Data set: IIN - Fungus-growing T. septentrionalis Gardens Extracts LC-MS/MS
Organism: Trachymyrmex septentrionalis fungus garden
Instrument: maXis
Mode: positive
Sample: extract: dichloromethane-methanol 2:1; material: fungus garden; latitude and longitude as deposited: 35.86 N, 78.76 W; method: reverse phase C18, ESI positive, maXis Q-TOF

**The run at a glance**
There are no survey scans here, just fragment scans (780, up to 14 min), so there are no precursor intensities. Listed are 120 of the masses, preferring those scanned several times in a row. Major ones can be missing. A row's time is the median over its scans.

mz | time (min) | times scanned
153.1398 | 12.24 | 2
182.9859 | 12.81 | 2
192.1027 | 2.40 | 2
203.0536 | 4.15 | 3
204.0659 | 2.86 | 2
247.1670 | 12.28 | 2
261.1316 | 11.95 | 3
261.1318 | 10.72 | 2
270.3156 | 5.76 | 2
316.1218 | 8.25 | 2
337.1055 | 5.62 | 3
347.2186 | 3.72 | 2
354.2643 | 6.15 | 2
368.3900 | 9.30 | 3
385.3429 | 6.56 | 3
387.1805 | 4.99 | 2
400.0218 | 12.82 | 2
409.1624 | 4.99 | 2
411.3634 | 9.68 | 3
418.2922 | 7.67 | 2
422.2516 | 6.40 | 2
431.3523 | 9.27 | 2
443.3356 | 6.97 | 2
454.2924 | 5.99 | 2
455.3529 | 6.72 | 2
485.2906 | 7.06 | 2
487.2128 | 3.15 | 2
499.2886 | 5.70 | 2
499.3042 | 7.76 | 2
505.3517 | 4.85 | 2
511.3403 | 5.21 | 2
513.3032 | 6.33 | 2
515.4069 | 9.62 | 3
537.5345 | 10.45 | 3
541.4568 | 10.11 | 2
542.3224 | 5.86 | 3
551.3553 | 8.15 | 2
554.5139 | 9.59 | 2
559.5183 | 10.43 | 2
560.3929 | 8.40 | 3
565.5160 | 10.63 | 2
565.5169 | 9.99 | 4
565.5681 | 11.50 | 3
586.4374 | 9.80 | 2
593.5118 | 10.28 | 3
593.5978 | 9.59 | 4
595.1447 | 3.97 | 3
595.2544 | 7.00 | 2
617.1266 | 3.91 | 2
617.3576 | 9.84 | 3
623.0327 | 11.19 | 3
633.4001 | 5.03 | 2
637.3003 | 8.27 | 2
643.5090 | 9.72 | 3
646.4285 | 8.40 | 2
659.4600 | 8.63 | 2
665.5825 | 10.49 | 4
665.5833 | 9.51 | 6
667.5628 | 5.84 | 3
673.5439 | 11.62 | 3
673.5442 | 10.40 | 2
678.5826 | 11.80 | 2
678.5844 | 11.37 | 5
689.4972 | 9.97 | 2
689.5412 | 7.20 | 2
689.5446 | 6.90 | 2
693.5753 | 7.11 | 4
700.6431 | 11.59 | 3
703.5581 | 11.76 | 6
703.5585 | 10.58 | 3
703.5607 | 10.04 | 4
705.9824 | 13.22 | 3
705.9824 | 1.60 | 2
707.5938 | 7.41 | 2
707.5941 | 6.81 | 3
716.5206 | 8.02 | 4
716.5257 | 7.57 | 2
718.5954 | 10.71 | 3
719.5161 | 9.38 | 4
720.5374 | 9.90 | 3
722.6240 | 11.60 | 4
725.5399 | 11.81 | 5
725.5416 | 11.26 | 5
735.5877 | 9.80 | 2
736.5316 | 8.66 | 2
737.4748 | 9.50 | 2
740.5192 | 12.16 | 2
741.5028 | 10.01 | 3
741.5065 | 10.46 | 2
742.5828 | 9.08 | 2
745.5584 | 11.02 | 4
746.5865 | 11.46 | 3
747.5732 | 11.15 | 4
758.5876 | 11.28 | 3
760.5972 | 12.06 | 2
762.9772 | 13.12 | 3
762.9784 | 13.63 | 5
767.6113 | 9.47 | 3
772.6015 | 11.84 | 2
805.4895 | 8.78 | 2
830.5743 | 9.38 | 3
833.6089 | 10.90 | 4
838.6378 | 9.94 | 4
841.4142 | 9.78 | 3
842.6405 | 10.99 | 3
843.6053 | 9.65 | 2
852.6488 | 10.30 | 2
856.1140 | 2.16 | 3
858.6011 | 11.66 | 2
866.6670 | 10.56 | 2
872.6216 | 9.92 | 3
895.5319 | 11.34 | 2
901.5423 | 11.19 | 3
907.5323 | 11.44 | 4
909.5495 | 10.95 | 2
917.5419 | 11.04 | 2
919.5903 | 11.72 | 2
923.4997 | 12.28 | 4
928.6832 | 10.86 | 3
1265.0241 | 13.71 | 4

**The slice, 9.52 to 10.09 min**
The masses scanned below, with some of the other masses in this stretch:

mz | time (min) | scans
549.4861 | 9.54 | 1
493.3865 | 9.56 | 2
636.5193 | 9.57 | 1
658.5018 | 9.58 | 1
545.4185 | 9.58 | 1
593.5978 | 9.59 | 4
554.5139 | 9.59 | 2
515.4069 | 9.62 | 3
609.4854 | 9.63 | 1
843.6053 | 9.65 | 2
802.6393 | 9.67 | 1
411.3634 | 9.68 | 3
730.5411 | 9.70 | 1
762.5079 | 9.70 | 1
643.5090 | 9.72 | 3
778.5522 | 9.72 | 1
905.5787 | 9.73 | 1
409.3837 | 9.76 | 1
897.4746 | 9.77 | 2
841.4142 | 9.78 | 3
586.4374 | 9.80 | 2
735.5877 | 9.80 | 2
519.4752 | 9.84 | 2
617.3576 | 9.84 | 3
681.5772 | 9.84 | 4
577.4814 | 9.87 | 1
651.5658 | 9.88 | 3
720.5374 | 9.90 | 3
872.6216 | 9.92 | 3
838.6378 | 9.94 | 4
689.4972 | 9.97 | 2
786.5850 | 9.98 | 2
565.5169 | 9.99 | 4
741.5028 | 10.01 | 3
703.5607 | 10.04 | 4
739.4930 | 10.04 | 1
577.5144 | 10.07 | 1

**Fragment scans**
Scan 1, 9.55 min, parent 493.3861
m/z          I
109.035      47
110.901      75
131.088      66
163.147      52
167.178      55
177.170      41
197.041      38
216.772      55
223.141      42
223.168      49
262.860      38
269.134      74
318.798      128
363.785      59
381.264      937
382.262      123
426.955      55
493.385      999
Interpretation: Ion C28H54NaO5+, likely [M+Na]+ of C28H54O5; structure open. A better scan would help confirm this. (p = 0.78).
Peak assignments: 163.147 C12H19+ | 167.178 C12H23+ | 197.041 C7H10NaO5+ | 381.264 C20H38NaO5+ | 493.385 C28H54NaO5+ precursor
Ranked candidates for C28H54O5 [M+Na]+: 17% 2-ethylhexyl 6-[6-(2-ethylhexoxy)-6-oxohexoxy]hexanoate, CCCCC(CC)COC(=O)CCCCCOCCCCCC(=O)OCC(CC)CCCC | 83% other

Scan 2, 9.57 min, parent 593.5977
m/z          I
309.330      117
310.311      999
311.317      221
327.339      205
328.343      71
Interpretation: Likely CCCCCCCCCCCCCCCCCC(=O)NCCNC(=O)CCCCCCCCCCCCCCCCC or a close isomer (C38H76N2O2, [M+H]+). (p = 0.73). Class: Fatty Acyls.
Peak assignments: 310.311 C20H40NO+ | 327.339 C20H43N2O+

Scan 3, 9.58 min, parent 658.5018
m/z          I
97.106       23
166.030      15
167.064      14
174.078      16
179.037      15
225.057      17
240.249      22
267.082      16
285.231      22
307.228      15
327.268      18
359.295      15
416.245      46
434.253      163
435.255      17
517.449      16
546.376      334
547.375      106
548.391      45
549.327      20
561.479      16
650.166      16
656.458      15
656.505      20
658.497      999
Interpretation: Ranked ion formulas (unconfirmed): C40H68NO6+ 0.32.

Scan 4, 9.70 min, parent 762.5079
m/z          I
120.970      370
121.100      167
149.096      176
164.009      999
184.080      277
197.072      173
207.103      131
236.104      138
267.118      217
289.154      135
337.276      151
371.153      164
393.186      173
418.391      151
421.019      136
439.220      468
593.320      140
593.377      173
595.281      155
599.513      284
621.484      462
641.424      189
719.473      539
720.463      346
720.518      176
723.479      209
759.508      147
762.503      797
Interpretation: Lipid: PE 38:7 (C43H72NO8P, [M+H]+).
Peak assignments: 121.100 C9H13+ | 149.096 C10H13O+ | 236.104 C9H19NO4P+ | 267.118 C21H15+ | 289.154 C14H26O4P+ | 418.391 C24H52NO4+ | 593.320 C32H50O8P+ | 720.463 C40H67NO8P+ (C3H6 lost) | 762.503 C43H73NO8P+ precursor

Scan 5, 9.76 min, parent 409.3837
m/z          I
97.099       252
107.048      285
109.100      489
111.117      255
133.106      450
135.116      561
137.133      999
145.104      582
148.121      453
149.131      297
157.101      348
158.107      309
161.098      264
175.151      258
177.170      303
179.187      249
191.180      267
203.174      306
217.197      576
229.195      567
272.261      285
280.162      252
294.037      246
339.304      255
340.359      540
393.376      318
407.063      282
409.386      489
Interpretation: Low-mass fragments fit 157.101 C12H13+, 137.133 C10H17+, 135.116 C10H15+, 111.117 C8H15+.

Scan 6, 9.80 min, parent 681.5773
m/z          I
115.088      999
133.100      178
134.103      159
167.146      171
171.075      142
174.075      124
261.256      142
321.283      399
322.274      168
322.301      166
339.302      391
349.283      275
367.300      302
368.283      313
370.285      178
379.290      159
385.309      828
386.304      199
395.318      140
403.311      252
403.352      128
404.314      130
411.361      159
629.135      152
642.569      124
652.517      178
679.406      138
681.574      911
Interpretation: Ion formula C40H77N2O6+; adduct and structure open. A better scan would help confirm this.

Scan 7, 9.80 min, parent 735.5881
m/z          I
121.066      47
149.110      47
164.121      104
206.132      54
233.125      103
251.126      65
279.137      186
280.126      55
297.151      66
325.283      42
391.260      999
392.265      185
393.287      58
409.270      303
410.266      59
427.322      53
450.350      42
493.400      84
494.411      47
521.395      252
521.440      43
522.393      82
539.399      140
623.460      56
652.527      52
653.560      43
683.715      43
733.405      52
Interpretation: Tentative composition C43H79N2O7+. (p = 0.59).
Peak assignments: 121.066 C8H9O+ | 251.126 C14H19O4+ | 279.137 C19H19O2+ | 325.283 C19H37N2O2+ | 409.270 C22H37N2O5+ | 493.400 C29H53N2O4+ | 521.395 C30H53N2O5+ | 521.440 C29H61O7+ | 623.460 C35H63N2O7+ | 652.527 C42H70NO4+ | 653.560 C42H73N2O3+

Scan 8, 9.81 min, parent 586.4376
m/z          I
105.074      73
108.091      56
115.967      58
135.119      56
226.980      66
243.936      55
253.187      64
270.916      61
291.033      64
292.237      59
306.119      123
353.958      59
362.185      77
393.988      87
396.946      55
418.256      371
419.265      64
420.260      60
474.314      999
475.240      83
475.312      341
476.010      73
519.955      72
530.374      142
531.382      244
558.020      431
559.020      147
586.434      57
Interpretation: Tentative composition C36H61NO3P+. A better scan would help confirm this.

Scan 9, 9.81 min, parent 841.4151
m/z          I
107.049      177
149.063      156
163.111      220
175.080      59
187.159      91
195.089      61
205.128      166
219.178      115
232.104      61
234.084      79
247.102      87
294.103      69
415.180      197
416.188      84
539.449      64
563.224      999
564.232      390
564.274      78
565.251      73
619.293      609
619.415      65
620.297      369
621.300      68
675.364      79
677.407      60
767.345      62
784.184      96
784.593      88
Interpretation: [M+H]+ of C49H60O12; best candidate, uncertain: CC(C)(C)c1cc(CCC(=O)OCC(COC(=O)CCc2ccc(O)cc2)(COC(=O)CCc2ccc(O)cc2)COC(=O)CCc2ccc(O)cc2)cc(C(C)(C)C)c1O. (p = 0.59). Class: Carboxylic acids and derivatives. A better scan would help confirm this.
Peak assignments: 107.049 C7H7O+ | 163.111 C11H15O+ | 415.180 C16H31O12+ | 563.224 C32H35O9+ | 619.293 C36H43O9+ | 675.364 C44H51O6+ | 677.407 C41H57O8+ | 767.345 C45H51O11+ (C4H10O lost)
Ranked candidates for C49H60O12 [M+H]+: 59% CC(C)(C)c1cc(CCC(=O)OCC(COC(=O)CCc2ccc(O)cc2)(COC(=O)CCc2ccc(O)cc2)COC(=O)CCc2ccc(O)cc2)cc(C(C)(C)C)c1O | 41% other

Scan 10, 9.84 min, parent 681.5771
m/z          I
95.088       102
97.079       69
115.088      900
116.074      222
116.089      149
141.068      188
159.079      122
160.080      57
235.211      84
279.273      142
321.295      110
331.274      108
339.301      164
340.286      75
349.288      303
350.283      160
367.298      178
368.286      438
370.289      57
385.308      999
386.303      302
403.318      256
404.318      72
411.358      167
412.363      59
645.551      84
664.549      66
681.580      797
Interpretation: [M+H]+ of C40H76N2O6; a weak lead is CCCCCCCCCCCCCC(CC(=O)NC(CCCN)C(=O)O)OC(=O)C(O)CCCCCCCCC1CC1CCCCCC or something close to it. (p = 0.51). Class: Carboxylic acids and derivatives.
Peak assignments: 115.088 C5H11N2O+ | 159.079 C11H11O+ | 331.274 C21H35N2O+ | 339.301 C20H39N2O2+ | 340.286 C20H38NO3+ | 349.288 C26H37+ | 350.283 C25H36N+ | 385.308 C21H41N2O4+ | 403.318 C21H43N2O5+ | 411.358 C24H47N2O3+ | 645.551 C40H73N2O4+ (2 H2O lost) | 664.549 C40H74NO6+ (NH3 lost) | 681.580 C40H77N2O6+ precursor

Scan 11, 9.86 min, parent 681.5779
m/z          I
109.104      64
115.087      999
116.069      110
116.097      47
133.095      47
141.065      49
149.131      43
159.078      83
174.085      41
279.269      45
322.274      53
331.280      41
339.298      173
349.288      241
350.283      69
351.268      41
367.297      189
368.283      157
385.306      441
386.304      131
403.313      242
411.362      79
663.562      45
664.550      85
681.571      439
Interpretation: [M+H]+ of C40H76N2O6; a weak lead is CCCCCCCCCCCCCC(CC(=O)NC(CCCN)C(=O)O)OC(=O)C(O)CCCCCCCCC1CC1CCCCCC or something close to it. (p = 0.51). Class: Carboxylic acids and derivatives.
Peak assignments: 115.087 C5H11N2O+ | 116.069 C5H10NO2+ | 141.065 C6H9N2O2+ | 279.269 C19H35O+ | 322.274 C20H36NO2+ | 339.298 C20H39N2O2+ | 350.283 C25H36N+ | 351.268 C25H35O+ | 385.306 C21H41N2O4+ | 403.313 C21H43N2O5+ | 663.562 C40H75N2O5+ (H2O lost) | 664.550 C40H74NO6+ (NH3 lost) | 681.571 C40H77N2O6+ precursor

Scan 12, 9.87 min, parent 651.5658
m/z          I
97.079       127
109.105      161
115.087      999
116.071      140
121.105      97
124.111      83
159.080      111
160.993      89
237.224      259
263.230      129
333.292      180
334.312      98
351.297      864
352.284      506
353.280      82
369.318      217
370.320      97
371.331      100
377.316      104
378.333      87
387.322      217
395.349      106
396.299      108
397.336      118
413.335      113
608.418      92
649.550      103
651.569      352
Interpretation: Tentative composition C39H75N2O5+. (p = 0.57).
Peak assignments: 115.087 C5H11N2O+ | 116.071 C5H10NO2+ | 124.111 C8H14N+ | 159.080 C11H11O+ | 333.292 C21H37N2O+ | 334.312 C22H40NO+ | 351.297 C21H39N2O2+ | 352.284 C21H38NO3+ | 353.280 C20H37N2O3+ | 377.316 C23H41N2O2+ | 387.322 C21H43N2O4+ | 395.349 C25H47O3+ | 413.335 C23H45N2O4+ | 651.569 C39H75N2O5+ precursor
Ranked candidates for C39H74N2O5 [M+H]+: 14% CCCCCCCCC=CCCCCCCCC(=O)OC(CCCCCCCC)CCCCCCC(=O)NC(CCCN)C(=O)O | 86% other

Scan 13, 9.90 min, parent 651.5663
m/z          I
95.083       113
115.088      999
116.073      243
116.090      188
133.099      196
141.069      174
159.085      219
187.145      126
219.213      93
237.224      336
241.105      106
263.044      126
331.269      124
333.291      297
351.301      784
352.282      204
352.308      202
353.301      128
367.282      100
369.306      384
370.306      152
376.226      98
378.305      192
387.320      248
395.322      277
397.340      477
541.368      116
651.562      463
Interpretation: Ion formula C39H75N2O5+; adduct and structure open. A better scan would help confirm this.

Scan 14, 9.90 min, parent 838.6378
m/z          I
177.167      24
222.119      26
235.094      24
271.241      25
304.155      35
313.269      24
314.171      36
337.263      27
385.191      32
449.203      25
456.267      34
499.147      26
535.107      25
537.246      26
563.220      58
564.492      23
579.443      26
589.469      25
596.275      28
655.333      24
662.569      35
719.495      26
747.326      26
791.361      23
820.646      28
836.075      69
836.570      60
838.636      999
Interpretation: Tentative composition C46H89NNaO10+. Another ion of the same compound would help confirm this.

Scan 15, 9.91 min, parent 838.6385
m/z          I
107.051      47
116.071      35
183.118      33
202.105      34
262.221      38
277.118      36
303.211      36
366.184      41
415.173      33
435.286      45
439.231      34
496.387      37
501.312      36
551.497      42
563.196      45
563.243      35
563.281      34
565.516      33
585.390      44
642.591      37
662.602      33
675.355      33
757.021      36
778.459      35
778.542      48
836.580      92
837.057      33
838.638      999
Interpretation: Tentative composition C46H89NNaO10+. Another ion of the same compound would help confirm this.

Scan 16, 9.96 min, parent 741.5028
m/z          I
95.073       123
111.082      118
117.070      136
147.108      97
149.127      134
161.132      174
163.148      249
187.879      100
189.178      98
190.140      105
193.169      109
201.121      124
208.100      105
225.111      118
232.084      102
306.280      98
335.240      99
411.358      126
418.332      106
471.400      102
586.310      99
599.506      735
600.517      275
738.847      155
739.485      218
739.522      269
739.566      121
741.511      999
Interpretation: Low-mass fragments fit 163.148 C12H19+, 149.127 C6H17N2O2+, 117.070 C9H9+.

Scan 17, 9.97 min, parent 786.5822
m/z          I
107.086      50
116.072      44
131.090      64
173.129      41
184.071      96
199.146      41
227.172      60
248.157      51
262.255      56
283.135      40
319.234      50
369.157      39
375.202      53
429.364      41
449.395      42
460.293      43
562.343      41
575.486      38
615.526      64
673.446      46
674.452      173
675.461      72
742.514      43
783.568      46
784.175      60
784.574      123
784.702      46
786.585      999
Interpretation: Low-mass fragments fit 116.072 C5H10NO2+, 107.086 C8H11+.

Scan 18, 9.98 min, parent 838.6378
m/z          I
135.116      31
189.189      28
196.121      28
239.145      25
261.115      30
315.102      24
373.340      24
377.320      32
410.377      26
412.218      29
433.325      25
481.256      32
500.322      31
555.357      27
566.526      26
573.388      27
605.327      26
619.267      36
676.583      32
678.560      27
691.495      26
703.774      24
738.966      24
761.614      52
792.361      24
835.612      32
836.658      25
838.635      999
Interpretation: A weak lead: HexCer 40:1;O4, C46H89NO10, [M+Na]+. Another ion of the same compound would help confirm this. (p = 0.70).
Peak assignments: 135.116 C10H15+ | 412.218 C17H34NO10+ | 433.325 C25H46NaO4+ | 566.526 C37H69NNaO+ | 676.583 C40H79NNaO5+ | 678.560 C39H77NNaO6+ | 761.614 C43H85O10+ (C3H4NNa lost) | 838.635 C46H89NNaO10+ precursor

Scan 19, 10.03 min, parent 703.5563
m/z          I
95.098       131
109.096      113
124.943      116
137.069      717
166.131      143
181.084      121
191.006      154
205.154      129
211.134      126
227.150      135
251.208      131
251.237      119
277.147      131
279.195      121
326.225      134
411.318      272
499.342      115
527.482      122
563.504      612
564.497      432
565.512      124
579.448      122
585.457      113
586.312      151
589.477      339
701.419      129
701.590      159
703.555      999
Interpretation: Tentative composition C40H76N2NaO6+. Another ion of the same compound would help confirm this. (p = 0.56).
Peak assignments: 137.069 C5H10N2NaO+ | 181.084 C8H14NaO3+ | 205.154 C9H21N2O3+ | 211.134 C12H19O3+ | 227.150 C13H20N2Na+ | 251.208 C13H28N2NaO+ | 251.237 C17H31O+ | 411.318 C21H44N2NaO4+ | 585.457 C34H62N2NaO4+ | 589.477 C35H66NaO5+ | 703.555 C40H76N2NaO6+ precursor

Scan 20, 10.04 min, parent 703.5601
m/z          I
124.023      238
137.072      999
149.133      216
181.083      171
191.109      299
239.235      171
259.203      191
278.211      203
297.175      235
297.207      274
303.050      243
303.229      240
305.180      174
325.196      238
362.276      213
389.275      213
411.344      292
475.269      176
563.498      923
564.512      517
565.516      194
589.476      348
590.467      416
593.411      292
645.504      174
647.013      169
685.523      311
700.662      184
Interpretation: Tentative composition C40H76N2NaO6+. Another ion of the same compound would help confirm this. (p = 0.60).
Peak assignments: 124.023 C2H6NO5+ | 149.133 C11H17+ | 239.235 C16H31O+ | 278.211 C17H28NO2+ | 297.207 C17H29O4+ | 389.275 C21H38N2NaO3+ | 589.476 C35H66NaO5+ | 645.504 C38H70NaO6+ (C2H6N2 lost)

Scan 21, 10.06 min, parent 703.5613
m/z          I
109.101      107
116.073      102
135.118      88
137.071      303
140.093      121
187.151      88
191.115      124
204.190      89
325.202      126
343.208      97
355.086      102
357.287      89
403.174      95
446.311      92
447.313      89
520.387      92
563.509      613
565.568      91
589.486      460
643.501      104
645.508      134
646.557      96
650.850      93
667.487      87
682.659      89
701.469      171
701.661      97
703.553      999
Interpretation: Tentative composition C40H76N2NaO6+. Another ion of the same compound would help confirm this. (p = 0.56).
Peak assignments: 109.101 C8H13+ | 137.071 C7H9N2O+ | 191.115 C9H16N2NaO+ | 325.202 C18H29O5+ | 563.509 C33H68N2NaO3+ | 643.501 C37H68N2NaO5+ (C3H8O lost) | 645.508 C38H70NaO6+ (C2H6N2 lost) | 703.553 C40H76N2NaO6+ precursor

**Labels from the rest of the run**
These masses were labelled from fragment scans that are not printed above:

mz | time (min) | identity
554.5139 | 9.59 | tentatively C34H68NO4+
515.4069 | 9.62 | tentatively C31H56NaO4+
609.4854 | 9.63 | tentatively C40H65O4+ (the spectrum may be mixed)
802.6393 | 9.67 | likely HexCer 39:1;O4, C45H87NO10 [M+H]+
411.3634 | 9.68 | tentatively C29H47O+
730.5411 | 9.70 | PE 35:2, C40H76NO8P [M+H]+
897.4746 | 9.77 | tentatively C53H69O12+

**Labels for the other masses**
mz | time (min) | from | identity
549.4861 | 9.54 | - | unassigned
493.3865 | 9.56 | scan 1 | probably C28H54O5 [M+Na]+
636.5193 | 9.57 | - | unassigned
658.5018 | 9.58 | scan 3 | unassigned
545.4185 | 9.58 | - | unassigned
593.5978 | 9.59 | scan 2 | likely CCCCCCCCCCCCCCCCCC(=O)NCCNC(=O)CCCCCCCCCCCCCCCCC or an isomer, C38H76N2O2 [M+H]+, usually a lab contaminant
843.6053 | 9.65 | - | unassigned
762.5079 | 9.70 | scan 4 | PE 38:7, C43H72NO8P [M+H]+
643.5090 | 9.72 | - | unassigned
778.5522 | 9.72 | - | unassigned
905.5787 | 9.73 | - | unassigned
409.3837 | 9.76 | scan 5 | unassigned
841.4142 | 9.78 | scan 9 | tentatively CC(C)(C)c1cc(CCC(=O)OCC(COC(=O)CCc2ccc(O)cc2)(COC(=O)CCc2ccc(O)cc2)COC(=O)CCc2ccc(O)cc2)cc(C(C)(C)C)c1O, C49H60O12 [M+H]+, usually a lab contaminant
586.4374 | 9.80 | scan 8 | tentatively C36H61NO3P+
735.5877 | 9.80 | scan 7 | tentatively C43H79N2O7+
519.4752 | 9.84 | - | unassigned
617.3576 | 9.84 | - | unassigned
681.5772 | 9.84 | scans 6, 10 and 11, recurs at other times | tentatively CCCCCCCCCCCCCC(CC(=O)NC(CCCN)C(=O)O)OC(=O)C(O)CCCCCCCCC1CC1CCCCCC or an isomer, C40H76N2O6 [M+H]+ (perhaps background, or a peak's tail)
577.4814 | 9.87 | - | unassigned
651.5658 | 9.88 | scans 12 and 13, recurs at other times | tentatively C39H75N2O5+ (perhaps background, or a peak's tail)
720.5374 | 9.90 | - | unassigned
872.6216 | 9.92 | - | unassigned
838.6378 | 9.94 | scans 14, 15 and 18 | tentatively HexCer 40:1;O4, C46H89NO10 [M+Na]+
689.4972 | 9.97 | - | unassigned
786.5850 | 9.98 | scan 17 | unassigned
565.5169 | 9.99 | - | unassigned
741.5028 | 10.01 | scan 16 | unassigned
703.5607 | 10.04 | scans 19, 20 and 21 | tentatively C40H76N2NaO6+
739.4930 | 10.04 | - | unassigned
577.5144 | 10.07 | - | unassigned